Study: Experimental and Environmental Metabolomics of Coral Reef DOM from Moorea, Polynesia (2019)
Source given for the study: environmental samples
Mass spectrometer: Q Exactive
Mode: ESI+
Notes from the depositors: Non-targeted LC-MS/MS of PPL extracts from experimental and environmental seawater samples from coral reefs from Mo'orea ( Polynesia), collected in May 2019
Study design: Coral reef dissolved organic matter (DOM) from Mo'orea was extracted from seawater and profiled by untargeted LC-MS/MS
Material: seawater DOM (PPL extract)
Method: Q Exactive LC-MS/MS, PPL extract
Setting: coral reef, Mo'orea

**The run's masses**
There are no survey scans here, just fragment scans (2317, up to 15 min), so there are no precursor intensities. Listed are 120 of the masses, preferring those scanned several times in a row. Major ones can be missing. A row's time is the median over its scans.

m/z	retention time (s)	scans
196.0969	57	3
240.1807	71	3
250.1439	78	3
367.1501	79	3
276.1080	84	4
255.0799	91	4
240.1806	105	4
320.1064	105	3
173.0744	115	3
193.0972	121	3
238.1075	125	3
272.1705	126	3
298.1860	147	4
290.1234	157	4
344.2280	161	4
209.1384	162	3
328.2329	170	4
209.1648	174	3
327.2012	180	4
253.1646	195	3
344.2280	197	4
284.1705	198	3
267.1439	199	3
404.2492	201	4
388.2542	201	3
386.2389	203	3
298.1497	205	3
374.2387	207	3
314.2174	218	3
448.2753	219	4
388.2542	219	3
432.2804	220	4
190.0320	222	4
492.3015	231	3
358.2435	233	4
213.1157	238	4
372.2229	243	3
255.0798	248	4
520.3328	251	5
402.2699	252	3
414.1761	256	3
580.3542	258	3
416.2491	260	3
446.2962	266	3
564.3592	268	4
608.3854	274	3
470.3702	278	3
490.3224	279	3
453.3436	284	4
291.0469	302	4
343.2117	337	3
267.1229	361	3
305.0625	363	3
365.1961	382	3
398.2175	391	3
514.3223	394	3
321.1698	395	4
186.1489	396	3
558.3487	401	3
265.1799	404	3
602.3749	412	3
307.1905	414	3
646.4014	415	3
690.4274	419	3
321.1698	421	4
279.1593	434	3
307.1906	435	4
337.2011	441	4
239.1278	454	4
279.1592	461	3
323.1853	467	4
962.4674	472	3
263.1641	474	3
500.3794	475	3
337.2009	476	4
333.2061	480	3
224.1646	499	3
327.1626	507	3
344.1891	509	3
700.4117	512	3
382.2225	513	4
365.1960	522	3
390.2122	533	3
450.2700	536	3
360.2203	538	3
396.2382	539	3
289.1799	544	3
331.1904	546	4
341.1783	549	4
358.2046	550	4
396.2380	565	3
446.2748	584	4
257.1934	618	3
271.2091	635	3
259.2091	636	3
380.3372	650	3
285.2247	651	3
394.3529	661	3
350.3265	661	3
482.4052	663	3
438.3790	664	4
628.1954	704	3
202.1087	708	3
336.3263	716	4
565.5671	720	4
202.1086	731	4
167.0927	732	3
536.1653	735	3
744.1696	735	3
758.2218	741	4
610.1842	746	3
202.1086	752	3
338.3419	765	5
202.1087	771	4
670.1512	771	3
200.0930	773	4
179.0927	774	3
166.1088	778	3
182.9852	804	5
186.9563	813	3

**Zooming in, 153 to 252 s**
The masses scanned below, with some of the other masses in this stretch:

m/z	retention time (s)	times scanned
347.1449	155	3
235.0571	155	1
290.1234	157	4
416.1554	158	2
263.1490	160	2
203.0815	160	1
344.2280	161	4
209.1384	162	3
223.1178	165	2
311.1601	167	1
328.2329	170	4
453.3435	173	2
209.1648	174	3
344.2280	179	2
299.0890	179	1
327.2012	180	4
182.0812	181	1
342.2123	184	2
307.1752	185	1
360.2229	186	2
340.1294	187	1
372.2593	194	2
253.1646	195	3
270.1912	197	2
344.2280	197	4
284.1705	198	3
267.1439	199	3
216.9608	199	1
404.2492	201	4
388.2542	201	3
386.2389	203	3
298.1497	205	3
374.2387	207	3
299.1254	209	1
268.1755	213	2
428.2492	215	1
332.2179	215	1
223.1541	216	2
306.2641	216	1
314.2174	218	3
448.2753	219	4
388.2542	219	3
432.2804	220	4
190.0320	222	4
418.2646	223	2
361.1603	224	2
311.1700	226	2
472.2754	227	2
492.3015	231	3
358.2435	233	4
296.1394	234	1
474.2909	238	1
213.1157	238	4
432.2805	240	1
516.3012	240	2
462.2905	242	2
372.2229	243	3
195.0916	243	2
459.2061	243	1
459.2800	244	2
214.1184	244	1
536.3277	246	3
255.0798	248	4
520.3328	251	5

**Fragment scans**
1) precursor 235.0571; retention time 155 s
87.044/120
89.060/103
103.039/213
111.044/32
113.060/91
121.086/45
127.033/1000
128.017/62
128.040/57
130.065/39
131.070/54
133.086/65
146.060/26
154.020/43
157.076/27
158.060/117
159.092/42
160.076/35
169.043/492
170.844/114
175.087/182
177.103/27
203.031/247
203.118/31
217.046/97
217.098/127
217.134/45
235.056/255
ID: Neutral losses: CH4O to 203.031. Ranked ion formulas (unconfirmed): C8H15N2O2S2+, score 0.62. If right, neutral C8H14N2O2S2, [M+H]+. Assuming C8H15N2O2S2+: assigned product ions: 217.046 C8H13N2OS2+, 203.031 C7H11N2OS2+, 169.043 C7H9N2OS+, 128.017 C5H6NOS+, 127.033 C5H7N2S+, 113.060 C6H9O2+, 87.044 C4H7O2+. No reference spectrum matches.

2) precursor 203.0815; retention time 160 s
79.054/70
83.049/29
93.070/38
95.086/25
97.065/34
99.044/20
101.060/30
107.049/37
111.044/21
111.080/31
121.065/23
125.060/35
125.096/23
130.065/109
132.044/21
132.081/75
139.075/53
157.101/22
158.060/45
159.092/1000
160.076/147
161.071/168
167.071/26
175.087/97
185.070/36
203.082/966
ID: The ion is C11H11N2O2+.
Annotated peaks: m/z 79.054 C6H7+; m/z 130.065 C9H8N+ (loss of C2H3NO2); m/z 132.081 C9H10N+ (loss of C2HNO2); m/z 158.060 C10H8NO+ (loss of CH3NO); m/z 159.092 C10H11N2+ (loss of CO2); m/z 160.076 C10H10NO+ (loss of HNCO); m/z 161.071 C9H9N2O+ (loss of C2H2O); m/z 175.087 C10H11N2O+ (loss of CO); m/z 203.082 precursor

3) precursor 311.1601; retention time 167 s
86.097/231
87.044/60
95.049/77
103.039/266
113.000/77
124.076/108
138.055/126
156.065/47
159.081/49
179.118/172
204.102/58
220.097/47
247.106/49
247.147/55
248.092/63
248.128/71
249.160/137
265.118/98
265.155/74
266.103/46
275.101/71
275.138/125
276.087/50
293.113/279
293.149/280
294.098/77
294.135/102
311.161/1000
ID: The ion is C15H23N2O5+. This ion alone may not settle the call.
Annotated peaks: m/z 86.097 C5H12N+; m/z 87.044 C4H7O2+; m/z 95.049 C6H7O+; m/z 103.039 C4H7O3+; m/z 124.076 C7H10NO+; m/z 138.055 C7H8NO2+; m/z 156.065 C7H10NO3+; m/z 159.081 C11H11O+; m/z 179.118 C10H15N2O+; m/z 204.102 C12H14NO2+; m/z 220.097 C12H14NO3+ (loss of C3H9NO2); m/z 248.092 C13H14NO4+; m/z 248.128 C14H18NO3+ (loss of CH5NO2); m/z 249.160 C14H21N2O2+ (loss of CH2O3); m/z 265.118 C13H17N2O4+ (loss of C2H6O); m/z 265.155 C14H21N2O3+ (loss of CH2O2); m/z 266.103 C13H16NO5+ (loss of C2H7N); m/z 293.149 C15H21N2O4+ (loss of H2O); m/z 294.135 C15H20NO5+ (loss of NH3); m/z 311.161 precursor

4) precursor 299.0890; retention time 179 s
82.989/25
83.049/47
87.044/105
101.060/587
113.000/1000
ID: Ranked ion formulas (unconfirmed): C10H20O8P+, score 0.57; C15H16NaO5+, score 0.33. If right, neutral C10H19O8P, [M+H]+. Assuming C10H20O8P+: assigned product ions: 113.000 CH6O4P+, 101.060 C5H9O2+, 87.044 C4H7O2+, 83.049 C5H7O+. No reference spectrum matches.

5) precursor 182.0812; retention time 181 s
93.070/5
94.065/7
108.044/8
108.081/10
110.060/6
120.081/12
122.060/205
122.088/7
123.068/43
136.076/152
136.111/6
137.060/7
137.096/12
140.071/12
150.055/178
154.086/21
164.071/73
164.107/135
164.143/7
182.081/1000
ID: C9H12NO3+; most likely C9H11NO3 as [M+H]+. No structure assigned.
Annotated peaks: m/z 108.044 C6H6NO+ (loss of C3H6O2); m/z 108.081 C7H10N+ (loss of C2H2O3); m/z 120.081 C8H10N+ (loss of CH2O3); m/z 122.060 C7H8NO+ (loss of C2H4O2); m/z 123.068 C7H9NO+•; m/z 136.076 C8H10NO+ (loss of CH2O2); m/z 140.071 C7H10NO2+ (loss of C2H2O); m/z 150.055 C8H8NO2+ (loss of CH4O); m/z 154.086 C8H12NO2+ (loss of CO); m/z 164.071 C9H10NO2+ (loss of H2O); m/z 182.081 precursor

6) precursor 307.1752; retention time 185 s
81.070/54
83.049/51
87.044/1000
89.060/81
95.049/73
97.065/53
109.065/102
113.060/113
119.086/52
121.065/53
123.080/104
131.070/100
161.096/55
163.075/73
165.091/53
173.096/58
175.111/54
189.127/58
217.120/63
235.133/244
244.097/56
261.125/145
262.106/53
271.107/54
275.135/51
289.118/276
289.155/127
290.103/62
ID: Ranked ion formulas (unconfirmed): C14H27O7+, score 0.56. If right, neutral C14H26O7, [M+H]+. Assuming C14H27O7+: fragments: 235.133 C14H19O3+, 189.127 C13H17O+, 175.111 C12H15O+, 173.096 C12H13O+, 165.091 C10H13O2+, 163.075 C10H11O2+, 161.096 C11H13O+, 131.070 C6H11O3+, 123.080 C8H11O+, 121.065 C8H9O+, 119.086 C9H11+, 113.060 C6H9O2+, 109.065 C7H9O+, 97.065 C6H9O+, 95.049 C6H7O+, 89.060 C4H9O2+, 87.044 C4H7O2+, 83.049 C5H7O+, 81.070 C6H9+. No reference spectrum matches.

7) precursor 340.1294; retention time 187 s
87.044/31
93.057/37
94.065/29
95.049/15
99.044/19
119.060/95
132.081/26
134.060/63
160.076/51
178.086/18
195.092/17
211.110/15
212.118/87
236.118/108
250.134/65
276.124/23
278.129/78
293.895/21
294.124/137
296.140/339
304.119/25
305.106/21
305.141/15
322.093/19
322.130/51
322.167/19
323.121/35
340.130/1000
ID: C18H18N3O4+; most likely C18H17N3O4 as [M+H]+. No structure assigned.
Annotated peaks: m/z 87.044 C4H7O2+; m/z 93.057 C6H7N+•; m/z 94.065 C6H8N+; m/z 95.049 C6H7O+; m/z 99.044 C5H7O2+; m/z 119.060 C7H7N2+; m/z 132.081 C9H10N+; m/z 134.060 C8H8NO+; m/z 160.076 C10H10NO+; m/z 178.086 C10H12NO2+; m/z 195.092 C13H11N2+; m/z 212.118 C13H14N3+; m/z 236.118 C15H14N3+; m/z 250.134 C16H16N3+ (loss of C2H2O4); m/z 278.129 C17H16N3O+ (loss of CH2O3); m/z 294.124 C17H16N3O2+ (loss of CH2O2); m/z 296.140 C17H18N3O2+ (loss of CO2); m/z 340.130 precursor

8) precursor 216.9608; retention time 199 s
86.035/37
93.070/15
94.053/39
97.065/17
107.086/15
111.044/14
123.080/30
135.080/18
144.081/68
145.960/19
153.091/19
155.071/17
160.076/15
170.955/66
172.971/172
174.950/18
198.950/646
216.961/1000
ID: C6H6BrN2O2+; most likely C6H5BrN2O2 as [M+H]+. No structure assigned.
Chance of each structure for C6H5BrN2O2 [M+H]+: 18% O=C(O)C=Cc1[nH]cnc1Br (in silico); 82% something else
Annotated peaks: m/z 170.955 C5H4BrN2+ (loss of CH2O2); m/z 172.971 C5H6BrN2+ (loss of CO2); m/z 198.950 C6H4BrN2O+ (loss of H2O); m/z 216.961 precursor

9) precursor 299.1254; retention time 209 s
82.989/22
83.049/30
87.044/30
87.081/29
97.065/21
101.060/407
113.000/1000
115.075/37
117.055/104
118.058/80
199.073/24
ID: Ranked ion formulas (unconfirmed): C11H24O7P+, score 0.59; C16H20NaO4+, score 0.22. If right, neutral C11H23O7P, [M+H]+. Assuming C11H24O7P+: fragments: 117.055 C5H9O3+, 113.000 CH6O4P+, 101.060 C5H9O2+. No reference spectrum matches.

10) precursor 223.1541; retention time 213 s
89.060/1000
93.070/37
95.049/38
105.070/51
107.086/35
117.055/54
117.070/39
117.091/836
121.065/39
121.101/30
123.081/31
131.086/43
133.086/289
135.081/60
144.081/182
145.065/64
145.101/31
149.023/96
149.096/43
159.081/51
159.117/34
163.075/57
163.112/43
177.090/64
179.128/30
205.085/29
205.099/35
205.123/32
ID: [M+H]+ of C10H22O5; best candidate, uncertain: 3,6,9,12-Tetraoxatetradecan-1-ol, CCOCCOCCOCCOCCO. Likely class: Organooxygen compounds.
Chance of each structure for C10H22O5 [M+H]+: 57% 3,6,9,12-Tetraoxatetradecan-1-ol, CCOCCOCCOCCOCCO; 43% something else
Annotated peaks: m/z 89.060 C4H9O2+; m/z 105.070 C8H9+; m/z 117.055 C5H9O3+; m/z 117.091 C6H13O2+; m/z 133.086 C6H13O3+ (loss of C4H10O2); m/z 135.081 C9H11O+

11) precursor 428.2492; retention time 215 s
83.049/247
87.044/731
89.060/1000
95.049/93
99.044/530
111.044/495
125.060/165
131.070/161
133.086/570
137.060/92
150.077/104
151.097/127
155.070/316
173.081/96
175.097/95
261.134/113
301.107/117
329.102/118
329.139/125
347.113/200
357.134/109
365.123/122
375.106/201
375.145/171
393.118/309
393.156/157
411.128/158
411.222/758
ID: C18H38NO10+; most likely C18H34O10 as [M+NH4]+. No structure assigned.
Annotated peaks: m/z 83.049 C5H7O+; m/z 87.044 C4H7O2+; m/z 89.060 C4H9O2+; m/z 95.049 C6H7O+; m/z 99.044 C5H7O2+; m/z 111.044 C6H7O2+; m/z 125.060 C7H9O2+; m/z 131.070 C6H11O3+; m/z 133.086 C6H13O3+; m/z 137.060 C8H9O2+; m/z 151.097 C6H15O4+; m/z 155.070 C8H11O3+; m/z 173.081 C8H13O4+; m/z 175.097 C8H15O4+; m/z 411.222 C18H35O10+ (loss of NH3)

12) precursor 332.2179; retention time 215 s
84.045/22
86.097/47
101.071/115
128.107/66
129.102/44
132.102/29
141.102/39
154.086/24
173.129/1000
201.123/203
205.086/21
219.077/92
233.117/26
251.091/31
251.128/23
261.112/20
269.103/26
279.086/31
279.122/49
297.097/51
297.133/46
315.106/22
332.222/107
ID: C15H30N3O5+; most likely C15H29N3O5 as [M+H]+. No structure assigned.
Chance of each structure for C15H29N3O5 [M+H]+: 21% Thr-Val-Leu, CC(C)CC(NC(=O)C(NC(=O)C(N)C(C)O)C(C)C)C(=O)O; 9% Thr-Val-Ile, CCC(C)C(NC(=O)C(NC(=O)C(N)C(C)O)C(C)C)C(=O)O; 70% something else
Annotated peaks: m/z 86.097 C5H12N+; m/z 101.071 C4H9N2O+; m/z 128.107 C7H14NO+; m/z 129.102 C6H13N2O+; m/z 173.129 C8H17N2O2+; m/z 201.123 C9H17N2O3+

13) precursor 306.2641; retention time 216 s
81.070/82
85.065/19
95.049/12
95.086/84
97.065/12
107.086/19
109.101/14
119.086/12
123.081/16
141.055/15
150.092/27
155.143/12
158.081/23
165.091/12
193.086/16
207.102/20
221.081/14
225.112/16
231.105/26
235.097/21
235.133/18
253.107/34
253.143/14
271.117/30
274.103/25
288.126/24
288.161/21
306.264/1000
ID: Best ion formula, uncertain: C16H36NO4+. The call may need more than this one scan.

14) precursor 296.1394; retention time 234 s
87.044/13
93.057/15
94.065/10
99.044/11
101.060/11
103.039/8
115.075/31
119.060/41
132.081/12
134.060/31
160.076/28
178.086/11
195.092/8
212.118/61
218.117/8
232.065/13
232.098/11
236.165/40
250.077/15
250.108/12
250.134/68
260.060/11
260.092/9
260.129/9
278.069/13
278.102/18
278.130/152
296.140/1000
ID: C17H18N3O2+; most likely C17H17N3O2 as [M+H]+. No structure assigned.
Annotated peaks: m/z 87.044 C4H7O2+; m/z 94.065 C6H8N+; m/z 99.044 C5H7O2+; m/z 101.060 C5H9O2+; m/z 115.075 C6H11O2+; m/z 119.060 C7H7N2+; m/z 132.081 C9H10N+; m/z 134.060 C8H8NO+; m/z 160.076 C10H10NO+; m/z 178.086 C10H12NO2+; m/z 195.092 C13H11N2+; m/z 212.118 C13H14N3+ (loss of C4H4O2); m/z 218.117 C13H16NO2+ (loss of C4H2N2); m/z 250.134 C16H16N3+ (loss of CH2O2); m/z 278.130 C17H16N3O+ (loss of H2O); m/z 296.140 precursor

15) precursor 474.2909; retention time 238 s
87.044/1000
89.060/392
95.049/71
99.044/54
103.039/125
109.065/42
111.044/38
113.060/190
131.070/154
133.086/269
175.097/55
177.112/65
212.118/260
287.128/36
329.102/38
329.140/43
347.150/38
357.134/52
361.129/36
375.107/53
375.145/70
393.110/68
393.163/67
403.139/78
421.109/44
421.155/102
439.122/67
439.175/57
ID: C20H44NO11+; most likely C20H40O11 as [M+NH4]+. No structure assigned.
Annotated peaks: m/z 87.044 C4H7O2+; m/z 89.060 C4H9O2+; m/z 95.049 C6H7O+; m/z 99.044 C5H7O2+; m/z 103.039 C4H7O3+; m/z 109.065 C7H9O+; m/z 113.060 C6H9O2+; m/z 131.070 C6H11O3+; m/z 133.086 C6H13O3+; m/z 175.097 C8H15O4+; m/z 177.112 C8H17O4+

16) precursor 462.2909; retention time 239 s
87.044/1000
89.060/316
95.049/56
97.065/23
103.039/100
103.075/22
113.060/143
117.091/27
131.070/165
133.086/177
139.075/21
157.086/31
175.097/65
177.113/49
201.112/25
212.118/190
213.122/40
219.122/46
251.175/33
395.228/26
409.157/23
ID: C19H44NO11+; most likely C19H40O11 as [M+NH4]+. No structure assigned. Likely class: Organooxygen compounds.
Chance of each structure for C19H40O11 [M+NH4]+: 18% COC(O)COCCOCCOCCOCCOCCOCCOCCOCCO; 5% OCCOCCOCCOCCOCCOCCOCCOCCOCCOCO; 77% something else
Annotated peaks: m/z 87.044 C4H7O2+; m/z 89.060 C4H9O2+; m/z 95.049 C6H7O+; m/z 103.039 C4H7O3+; m/z 113.060 C6H9O2+; m/z 131.070 C6H11O3+; m/z 133.086 C6H13O3+; m/z 175.097 C8H15O4+; m/z 177.113 C8H17O4+; m/z 219.122 C10H19O5+

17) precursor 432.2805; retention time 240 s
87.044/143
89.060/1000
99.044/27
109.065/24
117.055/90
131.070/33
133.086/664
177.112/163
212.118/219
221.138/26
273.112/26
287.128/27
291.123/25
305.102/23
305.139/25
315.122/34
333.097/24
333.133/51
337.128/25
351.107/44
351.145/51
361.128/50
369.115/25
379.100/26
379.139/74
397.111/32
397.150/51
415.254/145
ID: [M+NH4]+ of C18H38O10, probably Nonaethylene glycol, OCCOCCOCCOCCOCCOCCOCCOCCOCCO. Likely class: Organooxygen compounds.
Chance of each structure for C18H38O10 [M+NH4]+: 84% Nonaethylene glycol, OCCOCCOCCOCCOCCOCCOCCOCCOCCO; 16% something else
Annotated peaks: m/z 87.044 C4H7O2+; m/z 89.060 C4H9O2+ from *CCOCCO; m/z 117.055 C5H9O3+; m/z 133.086 C6H13O3+ from *CCOCCOCCO; m/z 177.112 C8H17O4+ from *CCOCCOCCOCCO; m/z 415.254 C18H39O10+ (loss of NH3)

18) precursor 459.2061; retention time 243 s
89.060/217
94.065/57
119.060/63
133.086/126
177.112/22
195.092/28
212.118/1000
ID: Best ion formula, uncertain: C21H32NO10+. What was isolated is the M+1 isotope of that ion.

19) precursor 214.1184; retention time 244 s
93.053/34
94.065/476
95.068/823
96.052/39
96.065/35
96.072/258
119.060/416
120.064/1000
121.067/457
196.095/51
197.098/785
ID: Fragments with one fitting formula: 94.065 C6H8N+. Formula: undetermined. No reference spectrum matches.

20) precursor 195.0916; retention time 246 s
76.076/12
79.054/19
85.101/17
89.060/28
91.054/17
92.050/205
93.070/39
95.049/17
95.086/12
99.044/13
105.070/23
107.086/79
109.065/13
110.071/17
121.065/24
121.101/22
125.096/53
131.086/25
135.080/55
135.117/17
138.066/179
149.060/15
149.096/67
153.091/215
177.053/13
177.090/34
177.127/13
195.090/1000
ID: Fragments with one fitting formula: 135.117 C10H15+, 131.086 C10H11+, 121.101 C9H13+, 107.086 C8H11+, 105.070 C8H9+, 93.070 C7H9+, 91.054 C7H7+, 85.101 C6H13+, 76.076 C3H10NO+. Formula: undetermined. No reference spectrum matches.

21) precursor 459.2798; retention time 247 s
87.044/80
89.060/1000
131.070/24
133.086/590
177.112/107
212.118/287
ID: [M+H]+ of C20H42O11, probably decaethylene glycol, OCCOCCOCCOCCOCCOCCOCCOCCOCCOCCO. Likely class: Organooxygen compounds.
Chance of each structure for C20H42O11 [M+H]+: 74% decaethylene glycol, OCCOCCOCCOCCOCCOCCOCCOCCOCCOCCO; 26% something else
Annotated peaks: m/z 87.044 C4H7O2+; m/z 89.060 C4H9O2+ from *CCOCCO; m/z 133.086 C6H13O3+ from *CCOCCOCCO; m/z 177.112 C8H17O4+ from *CCOCCOCCOCCO

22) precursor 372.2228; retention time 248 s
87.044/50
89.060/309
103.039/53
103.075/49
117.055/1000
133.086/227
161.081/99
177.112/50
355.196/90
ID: [M+NH4]+ of C15H30O9, probably COC(=O)COCCOCCOCCOCCOCCOCCO. Likely class: Carboxylic acids and derivatives.
Chance of each structure for C15H30O9 [M+NH4]+: 73% COC(=O)COCCOCCOCCOCCOCCOCCO; 5% O=C(O)CCOCCOCCOCCOCCOCCOCCO; 22% something else
Annotated peaks: m/z 87.044 C4H7O2+; m/z 89.060 C4H9O2+ from *CCOCCO; m/z 103.039 C4H7O3+; m/z 103.075 C5H11O2+; m/z 117.055 C5H9O3+; m/z 133.086 C6H13O3+ from *CCOCCOCCO; m/z 161.081 C7H13O4+; m/z 177.112 C8H17O4+ from *CCOCCOCCOCCO; m/z 355.196 C15H31O9+ (loss of NH3)

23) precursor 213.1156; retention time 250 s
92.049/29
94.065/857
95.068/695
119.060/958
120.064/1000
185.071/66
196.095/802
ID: Fragments with one fitting formula: 94.065 C6H8N+. Formula: undetermined. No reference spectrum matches.

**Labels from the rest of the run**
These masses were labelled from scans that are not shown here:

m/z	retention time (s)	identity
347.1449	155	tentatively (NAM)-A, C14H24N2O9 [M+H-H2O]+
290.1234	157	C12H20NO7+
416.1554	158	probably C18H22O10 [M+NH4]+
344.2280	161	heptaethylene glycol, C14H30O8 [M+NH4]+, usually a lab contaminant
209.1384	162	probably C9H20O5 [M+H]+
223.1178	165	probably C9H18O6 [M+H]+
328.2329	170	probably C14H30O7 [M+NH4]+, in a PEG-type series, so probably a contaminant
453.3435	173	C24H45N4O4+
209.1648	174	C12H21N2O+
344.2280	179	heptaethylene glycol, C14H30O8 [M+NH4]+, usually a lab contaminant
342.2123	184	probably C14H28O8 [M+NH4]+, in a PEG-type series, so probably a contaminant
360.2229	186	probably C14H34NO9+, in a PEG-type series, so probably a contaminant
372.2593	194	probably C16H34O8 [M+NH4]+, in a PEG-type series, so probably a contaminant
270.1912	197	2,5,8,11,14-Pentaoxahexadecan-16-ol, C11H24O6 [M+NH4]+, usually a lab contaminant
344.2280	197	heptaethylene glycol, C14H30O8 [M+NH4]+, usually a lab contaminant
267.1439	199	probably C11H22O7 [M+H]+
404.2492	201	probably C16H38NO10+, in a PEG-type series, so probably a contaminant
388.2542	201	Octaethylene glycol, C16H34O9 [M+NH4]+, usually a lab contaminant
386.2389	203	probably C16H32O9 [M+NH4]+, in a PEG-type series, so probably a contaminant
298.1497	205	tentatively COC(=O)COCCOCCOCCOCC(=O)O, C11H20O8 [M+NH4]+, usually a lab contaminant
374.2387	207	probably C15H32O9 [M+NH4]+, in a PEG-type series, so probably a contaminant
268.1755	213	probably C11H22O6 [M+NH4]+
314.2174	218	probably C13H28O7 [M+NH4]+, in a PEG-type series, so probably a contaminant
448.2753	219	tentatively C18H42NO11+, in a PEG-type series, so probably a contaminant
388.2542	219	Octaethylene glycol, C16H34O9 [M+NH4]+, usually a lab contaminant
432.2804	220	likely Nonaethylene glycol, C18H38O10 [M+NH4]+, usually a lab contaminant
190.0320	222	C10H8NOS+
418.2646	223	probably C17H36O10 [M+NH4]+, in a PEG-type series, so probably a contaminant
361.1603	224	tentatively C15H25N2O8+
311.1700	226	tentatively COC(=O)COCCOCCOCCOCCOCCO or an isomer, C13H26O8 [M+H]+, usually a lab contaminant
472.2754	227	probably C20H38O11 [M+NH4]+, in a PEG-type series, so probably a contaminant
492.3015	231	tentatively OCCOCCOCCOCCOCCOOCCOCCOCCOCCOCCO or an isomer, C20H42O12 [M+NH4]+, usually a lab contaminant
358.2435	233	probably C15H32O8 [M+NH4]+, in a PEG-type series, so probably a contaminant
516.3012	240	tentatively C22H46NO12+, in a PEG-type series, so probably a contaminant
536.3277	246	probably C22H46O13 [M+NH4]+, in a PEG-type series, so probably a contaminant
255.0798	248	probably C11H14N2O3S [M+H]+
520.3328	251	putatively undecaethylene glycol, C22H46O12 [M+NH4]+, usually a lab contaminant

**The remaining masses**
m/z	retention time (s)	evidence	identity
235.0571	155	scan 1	unknown
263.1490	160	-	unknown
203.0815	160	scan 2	C11H11N2O2+
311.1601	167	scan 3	probably C15H23N2O5+
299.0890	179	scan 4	unknown
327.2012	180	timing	probably [M+H]+ of the molecule that gives 344.2280 (heptaethylene glycol), usually a lab contaminant
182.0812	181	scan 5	probably C9H11NO3 [M+H]+
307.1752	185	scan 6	unknown
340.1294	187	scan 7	probably C18H17N3O4 [M+H]+
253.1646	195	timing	probably [M+H]+ of the molecule that gives 270.1912 (2,5,8,11,14-Pentaoxahexadecan-16-ol), usually a lab contaminant
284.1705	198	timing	probably [M+NH4]+ of the molecule that gives 267.1439 (C11H22O7)
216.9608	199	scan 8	probably C6H5BrN2O2 [M+H]+
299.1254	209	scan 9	unknown
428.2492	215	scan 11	probably C18H34O10 [M+NH4]+, in a PEG-type series, so probably a contaminant
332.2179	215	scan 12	probably C15H29N3O5 [M+H]+
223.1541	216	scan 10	tentatively 3,6,9,12-Tetraoxatetradecan-1-ol, C10H22O5 [M+H]+, usually a lab contaminant
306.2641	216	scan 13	tentatively C16H36NO4+
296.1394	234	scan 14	probably C17H17N3O2 [M+H]+
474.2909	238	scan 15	probably C20H40O11 [M+NH4]+, in a PEG-type series, so probably a contaminant
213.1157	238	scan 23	unknown
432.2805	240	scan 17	likely Nonaethylene glycol, C18H38O10 [M+NH4]+, usually a lab contaminant
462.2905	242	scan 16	probably C19H40O11 [M+NH4]+, in a PEG-type series, so probably a contaminant
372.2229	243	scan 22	likely COC(=O)COCCOCCOCCOCCOCCOCCO, C15H30O9 [M+NH4]+, usually a lab contaminant
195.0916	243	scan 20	unknown
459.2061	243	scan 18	perhaps an isotope peak of C21H32NO10+
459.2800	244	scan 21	likely decaethylene glycol, C20H42O11 [M+H]+, usually a lab contaminant
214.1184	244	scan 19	unknown

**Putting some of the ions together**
- At 179 s, 2 masses probably come from one molecule, heptaethylene glycol (C14H30O8), usually a lab contaminant: 344.2280 [M+NH4]+ and 327.2012 [M+H]+.
- At 197 s, 2 masses probably come from one molecule, 2,5,8,11,14-Pentaoxahexadecan-16-ol (C11H24O6), usually a lab contaminant: 270.1912 [M+NH4]+ and 253.1646 [M+H]+.
- At 199 s, 2 masses probably come from one molecule, C11H22O7: 267.1439 [M+H]+ and 284.1705 [M+NH4]+.